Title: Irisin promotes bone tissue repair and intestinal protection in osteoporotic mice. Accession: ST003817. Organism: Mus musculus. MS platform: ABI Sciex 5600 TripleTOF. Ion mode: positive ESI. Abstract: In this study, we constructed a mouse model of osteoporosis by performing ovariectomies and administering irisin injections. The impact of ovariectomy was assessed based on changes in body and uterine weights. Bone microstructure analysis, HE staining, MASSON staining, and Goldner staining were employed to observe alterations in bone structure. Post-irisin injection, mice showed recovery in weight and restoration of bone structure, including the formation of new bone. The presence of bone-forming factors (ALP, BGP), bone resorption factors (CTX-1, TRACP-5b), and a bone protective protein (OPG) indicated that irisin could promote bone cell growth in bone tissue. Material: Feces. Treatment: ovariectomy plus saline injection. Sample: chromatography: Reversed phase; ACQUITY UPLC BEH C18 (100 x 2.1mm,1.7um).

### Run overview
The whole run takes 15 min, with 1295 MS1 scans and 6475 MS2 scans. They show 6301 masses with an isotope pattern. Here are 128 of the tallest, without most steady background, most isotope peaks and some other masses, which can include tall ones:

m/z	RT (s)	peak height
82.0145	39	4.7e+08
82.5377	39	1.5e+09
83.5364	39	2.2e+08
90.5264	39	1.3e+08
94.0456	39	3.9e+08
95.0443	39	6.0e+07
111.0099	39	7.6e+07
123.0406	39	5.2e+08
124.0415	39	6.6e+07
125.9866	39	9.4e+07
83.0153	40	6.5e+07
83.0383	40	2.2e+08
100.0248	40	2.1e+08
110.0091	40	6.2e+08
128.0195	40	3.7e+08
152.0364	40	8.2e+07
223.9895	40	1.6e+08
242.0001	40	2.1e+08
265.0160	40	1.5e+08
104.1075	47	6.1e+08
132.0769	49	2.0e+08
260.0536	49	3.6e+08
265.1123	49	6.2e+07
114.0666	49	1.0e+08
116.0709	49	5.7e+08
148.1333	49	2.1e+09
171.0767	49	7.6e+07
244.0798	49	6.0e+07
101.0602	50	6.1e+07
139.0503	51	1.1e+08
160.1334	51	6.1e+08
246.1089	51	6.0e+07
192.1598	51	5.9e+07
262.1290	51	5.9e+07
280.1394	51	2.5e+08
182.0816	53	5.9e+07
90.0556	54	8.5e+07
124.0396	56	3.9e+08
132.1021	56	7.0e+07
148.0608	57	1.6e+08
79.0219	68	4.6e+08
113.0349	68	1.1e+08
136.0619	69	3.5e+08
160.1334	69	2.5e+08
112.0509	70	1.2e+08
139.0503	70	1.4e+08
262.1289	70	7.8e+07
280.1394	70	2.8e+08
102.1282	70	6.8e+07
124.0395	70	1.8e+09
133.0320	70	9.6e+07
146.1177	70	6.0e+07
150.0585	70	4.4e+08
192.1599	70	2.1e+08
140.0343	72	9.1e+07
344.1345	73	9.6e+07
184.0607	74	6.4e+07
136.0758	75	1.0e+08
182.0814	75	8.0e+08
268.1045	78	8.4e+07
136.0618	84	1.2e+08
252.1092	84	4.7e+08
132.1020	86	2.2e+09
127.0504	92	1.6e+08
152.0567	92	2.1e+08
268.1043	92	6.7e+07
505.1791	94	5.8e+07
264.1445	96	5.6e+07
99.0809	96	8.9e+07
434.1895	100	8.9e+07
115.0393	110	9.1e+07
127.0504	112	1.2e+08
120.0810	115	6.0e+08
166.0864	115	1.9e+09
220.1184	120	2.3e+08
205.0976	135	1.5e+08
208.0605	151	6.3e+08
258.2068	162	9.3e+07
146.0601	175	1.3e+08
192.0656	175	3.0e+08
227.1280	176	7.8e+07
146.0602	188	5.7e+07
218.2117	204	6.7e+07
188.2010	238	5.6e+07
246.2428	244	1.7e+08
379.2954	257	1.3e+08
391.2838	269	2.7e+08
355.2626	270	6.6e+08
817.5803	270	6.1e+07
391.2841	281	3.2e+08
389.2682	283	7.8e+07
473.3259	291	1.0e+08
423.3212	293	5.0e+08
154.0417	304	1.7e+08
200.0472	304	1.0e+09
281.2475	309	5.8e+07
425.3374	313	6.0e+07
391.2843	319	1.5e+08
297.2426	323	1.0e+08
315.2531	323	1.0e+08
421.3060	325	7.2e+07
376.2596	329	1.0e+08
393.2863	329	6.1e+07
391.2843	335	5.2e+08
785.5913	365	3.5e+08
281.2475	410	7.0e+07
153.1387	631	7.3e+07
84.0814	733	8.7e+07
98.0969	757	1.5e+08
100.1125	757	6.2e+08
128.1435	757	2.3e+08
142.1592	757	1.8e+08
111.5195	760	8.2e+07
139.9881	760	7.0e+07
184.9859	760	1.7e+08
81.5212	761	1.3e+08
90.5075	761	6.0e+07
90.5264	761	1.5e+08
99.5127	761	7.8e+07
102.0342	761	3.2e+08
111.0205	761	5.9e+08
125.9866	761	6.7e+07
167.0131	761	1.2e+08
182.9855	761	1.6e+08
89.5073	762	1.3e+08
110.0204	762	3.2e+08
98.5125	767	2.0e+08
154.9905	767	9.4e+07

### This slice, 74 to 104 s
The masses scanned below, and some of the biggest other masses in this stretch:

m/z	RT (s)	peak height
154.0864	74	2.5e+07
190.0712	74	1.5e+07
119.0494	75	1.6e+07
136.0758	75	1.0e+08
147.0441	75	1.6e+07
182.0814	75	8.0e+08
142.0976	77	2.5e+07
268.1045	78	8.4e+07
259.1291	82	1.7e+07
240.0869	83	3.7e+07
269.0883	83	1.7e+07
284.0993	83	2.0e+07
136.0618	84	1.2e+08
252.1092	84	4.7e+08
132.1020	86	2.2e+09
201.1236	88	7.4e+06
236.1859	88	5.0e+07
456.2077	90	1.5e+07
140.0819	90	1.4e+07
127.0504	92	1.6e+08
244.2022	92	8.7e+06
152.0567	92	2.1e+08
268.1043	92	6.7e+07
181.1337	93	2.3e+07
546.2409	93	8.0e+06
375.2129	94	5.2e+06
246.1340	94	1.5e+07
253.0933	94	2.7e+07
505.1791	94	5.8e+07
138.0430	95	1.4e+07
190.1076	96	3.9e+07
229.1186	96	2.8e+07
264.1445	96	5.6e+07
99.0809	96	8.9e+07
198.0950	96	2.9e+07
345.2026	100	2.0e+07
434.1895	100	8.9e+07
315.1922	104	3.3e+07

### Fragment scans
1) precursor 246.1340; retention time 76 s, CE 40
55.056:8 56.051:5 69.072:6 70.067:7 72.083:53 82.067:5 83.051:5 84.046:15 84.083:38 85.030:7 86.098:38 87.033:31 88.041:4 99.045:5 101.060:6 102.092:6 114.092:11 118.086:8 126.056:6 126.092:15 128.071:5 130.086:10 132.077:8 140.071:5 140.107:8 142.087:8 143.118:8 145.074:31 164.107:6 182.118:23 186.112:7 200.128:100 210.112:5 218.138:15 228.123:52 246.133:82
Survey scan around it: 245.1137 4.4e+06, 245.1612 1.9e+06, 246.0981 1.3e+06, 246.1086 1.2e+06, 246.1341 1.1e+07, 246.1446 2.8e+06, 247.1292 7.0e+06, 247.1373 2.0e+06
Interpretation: Precursor loses CH2O2 + H2O to 182.118, C5H8O4 to 114.092. By mass alone: 140.071 C7H10NO2+, 126.056 C6H8NO2+, 118.086 C5H12NO2+, 114.092 C6H12NO+, 102.092 C5H12NO+, 101.060 C5H9O2+, 99.045 C5H7O2+.

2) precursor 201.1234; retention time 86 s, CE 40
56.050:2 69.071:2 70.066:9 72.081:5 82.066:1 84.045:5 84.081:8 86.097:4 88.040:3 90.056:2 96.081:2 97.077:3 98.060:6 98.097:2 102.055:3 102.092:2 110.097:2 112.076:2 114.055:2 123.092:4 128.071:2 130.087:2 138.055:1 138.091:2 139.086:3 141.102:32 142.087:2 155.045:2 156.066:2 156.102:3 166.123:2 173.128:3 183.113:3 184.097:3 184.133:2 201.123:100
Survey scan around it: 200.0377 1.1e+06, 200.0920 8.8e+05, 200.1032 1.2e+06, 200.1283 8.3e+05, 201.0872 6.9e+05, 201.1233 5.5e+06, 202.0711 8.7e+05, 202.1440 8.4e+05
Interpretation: The ion is C9H17N2O3+. (p = 0.99).
Peak formulas, by exact mass: 56.050 = C3H6N+; 69.071 = C5H9+; 70.066 = C4H8N+; 72.081 = C4H10N+; 82.066 = C5H8N+; 84.045 = C4H6NO+; 84.081 = C5H10N+; 86.097 = C5H12N+; 88.040 = C3H6NO2+; 90.056 = C3H8NO2+; 96.081 = C6H10N+; 97.077 = C5H9N2+; 98.060 = C5H8NO+; 98.097 = C6H12N+; 102.055 = C4H8NO2+ (loss of C5H9NO); 102.092 = C5H12NO+ (loss of C4H5NO2); 110.097 = C7H12N+ (loss of C2H5NO3); 112.076 = C6H10NO+ (loss of C3H7NO2); 114.055 = C5H8NO2+ (loss of C4H9NO); 123.092 = C7H11N2+ (loss of C2H6O3); 128.071 = C6H10NO2+ (loss of C3H7NO); 130.087 = C6H12NO2+ (loss of C3H5NO); 138.055 = C7H8NO2+; 138.091 = C8H12NO+ (loss of CH5NO2); 139.086 = C7H11N2O+ (loss of C2H6O2); 141.102 = C7H13N2O+ (loss of C2H4O2); 142.087 = C7H12NO2+ (loss of C2H5NO); 156.066 = C7H10NO3+ (loss of C2H7N); 156.102 = C8H14NO2+ (loss of CH3NO); 173.128 = C8H17N2O2+ (loss of CO); 183.113 = C9H15N2O2+ (loss of H2O); 184.097 = C9H14NO3+ (loss of NH3); 201.123 = precursor

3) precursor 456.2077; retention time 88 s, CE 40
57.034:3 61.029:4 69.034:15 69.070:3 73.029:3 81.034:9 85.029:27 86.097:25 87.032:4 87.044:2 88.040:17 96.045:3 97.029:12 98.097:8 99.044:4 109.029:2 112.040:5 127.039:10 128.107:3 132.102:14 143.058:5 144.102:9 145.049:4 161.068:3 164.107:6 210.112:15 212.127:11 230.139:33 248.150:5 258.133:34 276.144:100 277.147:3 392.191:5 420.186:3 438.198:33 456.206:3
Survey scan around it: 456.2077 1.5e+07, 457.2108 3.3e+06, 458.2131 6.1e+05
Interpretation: Ion C18H34NO12+, likely [M+H]+ of C18H33NO12; structure open. (p = 0.95).
Peak formulas, by exact mass: 69.034 = C4H5O+; 81.034 = C5H5O+; 85.029 = C4H5O2+; 86.097 = C5H12N+; 88.040 = C3H6NO2+; 97.029 = C5H5O2+; 98.097 = C6H12N+; 112.040 = C5H6NO2+; 127.039 = C6H7O3+; 132.102 = C6H14NO2+; 144.102 = C7H14NO2+; 164.107 = C10H14NO+; 210.112 = C11H16NO3+; 230.139 = C11H20NO4+; 248.150 = C11H22NO5+; 258.133 = C12H20NO5+; 276.144 = C12H22NO6+; 438.198 = C18H32NO11+ (loss of H2O); 456.206 = precursor
Chance of each structure for C18H33NO12 [M+H]+: CC(C)CC(NCC1(O)OCC(O)C(OC2OC(CO)C(O)C(O)C2O)C1O)C(=O)O, p=23%; CC(C)CC(NCC1(O)OC(CO)C(OC2OC(CO)C(O)C(O)C2O)C1O)C(=O)O, p=13%; not listed, p=64%

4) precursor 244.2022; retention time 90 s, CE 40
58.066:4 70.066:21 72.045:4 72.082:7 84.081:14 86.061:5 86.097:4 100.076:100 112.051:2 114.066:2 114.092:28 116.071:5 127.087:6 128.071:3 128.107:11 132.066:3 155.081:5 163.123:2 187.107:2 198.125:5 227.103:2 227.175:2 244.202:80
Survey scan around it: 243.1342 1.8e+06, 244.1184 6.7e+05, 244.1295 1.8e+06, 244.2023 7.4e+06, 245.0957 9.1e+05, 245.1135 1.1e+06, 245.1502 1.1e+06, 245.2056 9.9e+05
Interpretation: Ion C12H26N3O2+, likely [M+H]+ of C12H25N3O2; structure open. (p = 0.96). Class: Carboxylic acids and derivatives.
Peak formulas, by exact mass: 58.066 = C3H8N+; 70.066 = C4H8N+; 72.045 = C3H6NO+; 72.082 = C4H10N+; 84.081 = C5H10N+; 86.061 = C4H8NO+; 86.097 = C5H12N+; 100.076 = C5H10NO+; 114.092 = C6H12NO+; 116.071 = C5H10NO2+; 127.087 = C6H11N2O+; 128.107 = C7H14NO+; 244.202 = precursor
Chance of each structure for C12H25N3O2 [M+H]+: CCC(=O)NCCCCNCCCNC(C)=O (in silico), p=17%; CCC(=O)NCCCNCCCCNC(C)=O (in silico), p=4%; not listed, p=79%

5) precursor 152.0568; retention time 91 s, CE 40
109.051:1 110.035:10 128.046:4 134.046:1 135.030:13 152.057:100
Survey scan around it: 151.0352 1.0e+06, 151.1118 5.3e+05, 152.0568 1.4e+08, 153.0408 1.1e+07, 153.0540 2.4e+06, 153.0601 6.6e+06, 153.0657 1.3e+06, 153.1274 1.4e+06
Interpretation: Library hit: guanine; C5H5N5O; [M+H]+; Nc1nc(=O)c2[nH]cnc2[nH]1. Isomers are not excluded. Compound class: Organoheterocyclic compounds / Imidazopyrimidines.
Peak formulas, by exact mass: 109.051 = C4H5N4+ (loss of HNCO); 110.035 = C4H4N3O+ (loss of CH2N2); 134.046 = C5H4N5+ (loss of H2O); 135.030 = C5H3N4O+ (loss of NH3); 152.057 = precursor

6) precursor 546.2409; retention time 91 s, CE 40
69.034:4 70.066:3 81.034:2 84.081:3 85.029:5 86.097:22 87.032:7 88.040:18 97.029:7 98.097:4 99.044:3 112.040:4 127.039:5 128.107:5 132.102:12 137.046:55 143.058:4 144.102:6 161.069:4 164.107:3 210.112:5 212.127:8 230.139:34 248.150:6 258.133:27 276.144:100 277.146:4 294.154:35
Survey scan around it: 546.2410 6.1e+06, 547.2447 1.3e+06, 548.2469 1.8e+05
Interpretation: Best ion formula, uncertain: C22H36N5O11+. The call may need more than this one scan. (p = 0.69).
Peak formulas, by exact mass: 85.029 = C4H5O2+; 86.097 = C5H12N+; 88.040 = C3H6NO2+; 97.029 = C5H5O2+; 98.097 = C6H12N+; 112.040 = C5H6NO2+; 127.039 = C6H7O3+; 128.107 = C7H14NO+; 132.102 = C6H14NO2+; 144.102 = C7H14NO2+; 230.139 = C11H20NO4+; 248.150 = C11H22NO5+; 276.144 = C12H22NO6+
Chance of each structure for C22H35N5O11 [M+H]+: CC(C)C(NC(=O)C(N)CC(=O)O)C(=O)N1CCCC1C(=O)NC(CO)C(=O)NC(CCC(=O)O)C(=O)O (in silico), p=14%; not listed, p=86%

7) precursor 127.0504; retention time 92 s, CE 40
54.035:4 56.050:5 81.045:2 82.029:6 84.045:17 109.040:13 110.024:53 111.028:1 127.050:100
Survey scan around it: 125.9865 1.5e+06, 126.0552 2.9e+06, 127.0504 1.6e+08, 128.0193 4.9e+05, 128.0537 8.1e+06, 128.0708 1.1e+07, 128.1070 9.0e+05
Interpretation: Putatively Thymine (C5H6N2O2, [M+H]+): Cc1c[nH]c(=O)[nH]c1=O.
Peak formulas, by exact mass: 54.035 = C3H4N+ (loss of C2H3NO2); 56.050 = C3H6N+ (loss of C2HNO2); 81.045 = C4H5N2+ (loss of CH2O2); 82.029 = C4H4NO+ (loss of CH3NO); 84.045 = C4H6NO+ (loss of HNCO); 109.040 = C5H5N2O+ (loss of H2O); 110.024 = C5H4NO2+ (loss of NH3); 127.050 = precursor

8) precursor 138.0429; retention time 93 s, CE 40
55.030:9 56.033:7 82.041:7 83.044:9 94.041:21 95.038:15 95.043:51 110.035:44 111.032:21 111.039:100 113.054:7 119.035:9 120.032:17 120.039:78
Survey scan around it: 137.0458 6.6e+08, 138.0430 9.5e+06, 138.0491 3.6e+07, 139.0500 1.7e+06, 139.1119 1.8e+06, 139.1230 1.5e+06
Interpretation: By mass alone: 110.035 C4H4N3O+, 55.030 C2H3N2+. The spectrum may be mixed.

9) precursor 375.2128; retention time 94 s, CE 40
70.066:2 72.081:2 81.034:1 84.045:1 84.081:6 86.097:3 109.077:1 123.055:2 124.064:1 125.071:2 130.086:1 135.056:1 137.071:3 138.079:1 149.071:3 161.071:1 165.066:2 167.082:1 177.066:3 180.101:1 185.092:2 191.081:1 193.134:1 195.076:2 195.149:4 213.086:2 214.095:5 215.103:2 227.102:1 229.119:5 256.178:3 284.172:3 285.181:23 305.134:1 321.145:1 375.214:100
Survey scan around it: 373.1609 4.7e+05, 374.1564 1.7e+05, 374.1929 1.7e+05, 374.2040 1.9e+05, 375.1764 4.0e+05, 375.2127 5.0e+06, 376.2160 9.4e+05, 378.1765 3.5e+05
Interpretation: Precursor loses C6H12O6 to 195.149. Formula candidates: C17H31N2O7+ 0.66. The first would be C17H30N2O7 as [M+H]+. Assuming C17H31N2O7+: peaks explained: 285.181 C14H25N2O4+, 284.172 C11H26NO7+, 229.119 C10H17N2O4+, 227.102 C10H15N2O4+, 215.103 C9H15N2O4+, 195.149 C11H19N2O+, 193.134 C11H17N2O+, 191.081 C10H11N2O2+, 185.092 C8H13N2O3+, 177.066 C9H9N2O2+, 167.082 C8H11N2O2+, 165.066 C8H9N2O2+, 161.071 C9H9N2O+, 149.071 C8H9N2O+, 137.071 C7H9N2O+, 135.056 C7H7N2O+, 130.086 C6H12NO2+, 125.071 C6H9N2O+, 123.055 C6H7N2O+, 109.077 C6H9N2+, 86.097 C5H12N+, 84.081 C5H10N+, 84.045 C4H6NO+, 81.034 C5H5O+, 72.081 C4H10N+, 70.066 C4H8N+.

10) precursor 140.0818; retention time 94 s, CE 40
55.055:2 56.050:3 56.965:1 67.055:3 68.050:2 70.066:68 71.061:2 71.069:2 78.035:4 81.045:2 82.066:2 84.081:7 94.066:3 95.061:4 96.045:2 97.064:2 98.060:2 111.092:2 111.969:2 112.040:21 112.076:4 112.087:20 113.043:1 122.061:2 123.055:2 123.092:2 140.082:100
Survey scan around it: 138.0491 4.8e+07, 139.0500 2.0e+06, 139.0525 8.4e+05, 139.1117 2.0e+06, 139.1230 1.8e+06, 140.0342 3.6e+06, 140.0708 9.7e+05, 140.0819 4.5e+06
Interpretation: Ion C6H10N3O+, likely [M+H]+ of C6H9N3O; structure open. (p = 0.89) The spectrum may be mixed.
Peak formulas, by exact mass: 56.050 = C3H6N+ (loss of C3H4N2O); 67.055 = C5H7+ (loss of CH3N3O); 70.066 = C4H8N+ (loss of C2H2N2O); 78.035 = C5H4N+ (loss of CH6N2O); 84.081 = C5H10N+ (loss of CN2O); 95.061 = C5H7N2+ (loss of CH3NO); 112.087 = C5H10N3+ (loss of CO); 140.082 = precursor

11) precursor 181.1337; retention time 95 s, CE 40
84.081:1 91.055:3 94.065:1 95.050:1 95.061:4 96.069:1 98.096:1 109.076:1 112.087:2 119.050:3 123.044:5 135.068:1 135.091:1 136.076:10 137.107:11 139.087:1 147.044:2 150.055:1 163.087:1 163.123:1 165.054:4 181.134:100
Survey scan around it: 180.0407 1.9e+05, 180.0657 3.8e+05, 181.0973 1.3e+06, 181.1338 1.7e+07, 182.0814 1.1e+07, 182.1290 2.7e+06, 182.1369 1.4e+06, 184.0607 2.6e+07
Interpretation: Best ion formula, uncertain: C10H17N2O+. (p = 0.54).
Peak formulas, by exact mass: 84.081 = C5H10N+ (loss of C5H7NO); 91.055 = C7H7+ (loss of C3H10N2O); 94.065 = C6H8N+ (loss of C4H9NO); 95.050 = C6H7O+ (loss of C4H10N2); 95.061 = C5H7N2+ (loss of C5H10O); 98.096 = C6H12N+ (loss of C4H5NO); 109.076 = C6H9N2+ (loss of C4H8O); 135.091 = C8H11N2+ (loss of C2H6O); 136.076 = C8H10NO+ (loss of C2H7N); 137.107 = C8H13N2+ (loss of C2H4O); 139.087 = C7H11N2O+ (loss of C3H6); 163.123 = C10H15N2+ (loss of H2O); 181.134 = precursor

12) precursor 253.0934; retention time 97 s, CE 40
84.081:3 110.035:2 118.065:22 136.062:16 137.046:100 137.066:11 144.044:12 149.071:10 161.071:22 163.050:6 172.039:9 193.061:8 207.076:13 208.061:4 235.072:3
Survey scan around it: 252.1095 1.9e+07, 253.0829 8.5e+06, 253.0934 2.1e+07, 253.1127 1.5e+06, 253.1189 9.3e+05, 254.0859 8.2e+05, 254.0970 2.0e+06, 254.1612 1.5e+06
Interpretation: [M+H]+ of C10H12N4O4; a weak lead is Deoxyinosine, O=c1[nH]cnc2c1ncn2C1CC(O)C(CO)O1 or something close to it. This scan alone may not settle the call. (p = 0.61).
Peak formulas, by exact mass: 118.065 = C8H8N+; 136.062 = C4H10NO4+; 137.046 = C5H5N4O+; 144.044 = C9H6NO+; 149.071 = C8H9N2O+; 161.071 = C9H9N2O+ (loss of CH4N2O3); 163.050 = C8H7N2O2+ (loss of C2H6N2O2); 193.061 = C9H9N2O3+ (loss of CH4N2O)
Chance of each structure for C10H12N4O4 [M+H]+: Deoxyinosine, O=c1[nH]cnc2c1ncn2C1CC(O)C(CO)O1, p=34%; 1-[4-hydroxy-5-(hydroxymethyl)oxolan-2-yl]-7H-purin-6-one, O=c1c2[nH]cnc2ncn1C1CC(O)C(CO)O1, p=3%; not listed, p=63%

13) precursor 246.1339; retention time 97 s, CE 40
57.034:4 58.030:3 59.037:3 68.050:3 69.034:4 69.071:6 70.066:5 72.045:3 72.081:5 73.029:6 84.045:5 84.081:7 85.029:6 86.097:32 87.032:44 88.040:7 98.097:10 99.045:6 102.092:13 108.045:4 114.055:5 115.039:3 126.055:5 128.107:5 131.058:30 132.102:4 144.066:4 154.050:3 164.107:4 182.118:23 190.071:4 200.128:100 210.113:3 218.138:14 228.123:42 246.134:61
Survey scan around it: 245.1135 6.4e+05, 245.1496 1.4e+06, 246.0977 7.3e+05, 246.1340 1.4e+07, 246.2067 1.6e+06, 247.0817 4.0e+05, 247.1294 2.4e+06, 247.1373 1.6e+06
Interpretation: The ion is C11H20NO5+. (p = 1.00). Class: Carboxylic acids and derivatives.
Peak formulas, by exact mass: 57.034 = C3H5O+; 69.071 = C5H9+; 70.066 = C4H8N+; 72.081 = C4H10N+; 73.029 = C3H5O2+; 84.045 = C4H6NO+; 84.081 = C5H10N+; 85.029 = C4H5O2+; 86.097 = C5H12N+; 88.040 = C3H6NO2+; 98.097 = C6H12N+; 99.045 = C5H7O2+; 102.092 = C5H12NO+; 114.055 = C5H8NO2+; 126.055 = C6H8NO2+; 128.107 = C7H14NO+; 144.066 = C6H10NO3+; 164.107 = C10H14NO+; 182.118 = C10H16NO2+ (loss of CH2O2 + H2O); 190.071 = C7H12NO5+ (loss of C4H8); 228.123 = C11H18NO4+ (loss of H2O); 246.134 = precursor

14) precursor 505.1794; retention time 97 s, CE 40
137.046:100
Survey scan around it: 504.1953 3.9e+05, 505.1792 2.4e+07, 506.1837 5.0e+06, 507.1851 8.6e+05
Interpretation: Elutes with scan 12, and the two masses fit one molecule, C10H12N4O4, as [M+H]+ there and [2M+H]+ here. The ion is then C20H25N8O8+.

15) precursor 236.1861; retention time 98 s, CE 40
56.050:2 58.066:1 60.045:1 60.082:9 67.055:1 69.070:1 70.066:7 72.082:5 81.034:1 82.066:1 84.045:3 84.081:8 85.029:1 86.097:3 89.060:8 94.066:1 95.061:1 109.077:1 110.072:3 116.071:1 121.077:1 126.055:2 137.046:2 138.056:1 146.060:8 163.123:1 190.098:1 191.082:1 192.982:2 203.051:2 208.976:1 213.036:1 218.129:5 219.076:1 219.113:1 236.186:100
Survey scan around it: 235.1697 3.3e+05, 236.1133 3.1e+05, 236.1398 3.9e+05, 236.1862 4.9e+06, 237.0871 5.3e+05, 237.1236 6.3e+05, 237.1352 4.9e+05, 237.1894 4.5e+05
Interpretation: [M]+ of C11H26NO4; best candidate, uncertain: C[N+](C)(C)CCOCCOCCOCCO. This scan alone may not settle the call. (p = 0.60).
Peak formulas, by exact mass: 56.050 = C3H6N+; 58.066 = C3H8N+; 60.045 = C2H6NO+; 60.082 = C3H10N+; 67.055 = C5H7+; 69.070 = C5H9+; 70.066 = C4H8N+; 72.082 = C4H10N+; 81.034 = C5H5O+; 82.066 = C5H8N+; 84.045 = C4H6NO+; 84.081 = C5H10N+; 85.029 = C4H5O2+; 86.097 = C5H12N+; 89.060 = C4H9O2+; 94.066 = C6H8N+; 116.071 = C5H10NO2+; 236.186 = precursor
Chance of each structure for C11H26NO4 [M]+: C[N+](C)(C)CCOCCOCCOCCO, p=60%; not listed, p=40%

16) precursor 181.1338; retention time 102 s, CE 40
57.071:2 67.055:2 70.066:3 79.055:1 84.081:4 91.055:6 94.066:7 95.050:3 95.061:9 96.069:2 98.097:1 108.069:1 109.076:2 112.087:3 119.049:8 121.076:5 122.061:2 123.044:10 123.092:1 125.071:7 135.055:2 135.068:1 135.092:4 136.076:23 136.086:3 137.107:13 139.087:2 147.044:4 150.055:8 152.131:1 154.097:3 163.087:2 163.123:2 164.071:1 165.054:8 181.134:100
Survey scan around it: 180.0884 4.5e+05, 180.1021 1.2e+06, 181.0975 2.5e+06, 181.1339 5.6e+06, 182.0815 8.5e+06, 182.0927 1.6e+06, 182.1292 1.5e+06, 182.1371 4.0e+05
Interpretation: Best ion formula, uncertain: C10H17N2O+. (p = 0.54).
Peak formulas, by exact mass: 57.071 = C4H9+; 67.055 = C5H7+; 70.066 = C4H8N+; 79.055 = C6H7+; 84.081 = C5H10N+ (loss of C5H7NO); 91.055 = C7H7+ (loss of C3H10N2O); 94.066 = C6H8N+ (loss of C4H9NO); 95.050 = C6H7O+ (loss of C4H10N2); 95.061 = C5H7N2+ (loss of C5H10O); 98.097 = C6H12N+ (loss of C4H5NO); 109.076 = C6H9N2+ (loss of C4H8O); 121.076 = C7H9N2+ (loss of C3H8O); 122.061 = C7H8NO+ (loss of C3H9N); 123.092 = C7H11N2+ (loss of C3H6O); 125.071 = C6H9N2O+ (loss of C4H8); 135.092 = C8H11N2+ (loss of C2H6O); 136.076 = C8H10NO+ (loss of C2H7N); 137.107 = C8H13N2+ (loss of C2H4O); 139.087 = C7H11N2O+ (loss of C3H6); 163.123 = C10H15N2+ (loss of H2O); 181.134 = precursor

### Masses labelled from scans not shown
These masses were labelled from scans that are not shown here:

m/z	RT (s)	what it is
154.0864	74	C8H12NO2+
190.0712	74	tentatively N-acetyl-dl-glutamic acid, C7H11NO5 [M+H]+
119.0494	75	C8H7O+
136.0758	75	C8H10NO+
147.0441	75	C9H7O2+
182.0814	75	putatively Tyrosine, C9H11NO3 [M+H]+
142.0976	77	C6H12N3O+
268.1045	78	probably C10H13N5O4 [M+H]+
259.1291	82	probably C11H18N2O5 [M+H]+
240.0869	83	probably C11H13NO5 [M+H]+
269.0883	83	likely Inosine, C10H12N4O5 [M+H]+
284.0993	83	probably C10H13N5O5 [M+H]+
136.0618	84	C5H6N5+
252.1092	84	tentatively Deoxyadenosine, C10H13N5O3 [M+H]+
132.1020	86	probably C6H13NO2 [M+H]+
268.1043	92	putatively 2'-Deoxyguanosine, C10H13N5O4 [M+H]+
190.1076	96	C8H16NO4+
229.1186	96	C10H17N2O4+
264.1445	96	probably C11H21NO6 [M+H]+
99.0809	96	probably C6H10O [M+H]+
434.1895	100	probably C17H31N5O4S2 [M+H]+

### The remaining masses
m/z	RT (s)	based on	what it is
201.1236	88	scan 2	C9H17N2O3+
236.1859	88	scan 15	tentatively C[N+](C)(C)CCOCCOCCOCCO, C11H26NO4 [M]+, usually a lab contaminant
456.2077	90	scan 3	probably C18H33NO12 [M+H]+
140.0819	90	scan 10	probably C6H9N3O [M+H]+ (the spectrum may be mixed)
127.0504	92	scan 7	putatively Thymine, C5H6N2O2 [M+H]+
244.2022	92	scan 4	probably C12H25N3O2 [M+H]+
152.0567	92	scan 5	putatively guanine, C5H5N5O [M+H]+
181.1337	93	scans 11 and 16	tentatively C10H17N2O+
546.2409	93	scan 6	tentatively C22H36N5O11+
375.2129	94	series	probably a PEG-type polymer or detergent, in a series 44.026 Da apart in neutral mass
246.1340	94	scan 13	C11H20NO5+
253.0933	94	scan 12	tentatively Deoxyinosine or an isomer, C10H12N4O4 [M+H]+
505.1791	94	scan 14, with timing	probably [2M+H]+ of the molecule that gives 253.0933 (tentatively Deoxyinosine or an isomer)
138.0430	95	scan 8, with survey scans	probably an isotope peak of 137.0458
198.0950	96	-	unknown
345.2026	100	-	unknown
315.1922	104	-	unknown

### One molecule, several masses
- At 94 s, 2 masses probably come from one molecule, tentatively Deoxyinosine or an isomer (C10H12N4O4): 253.0933 [M+H]+ and 505.1791 [2M+H]+.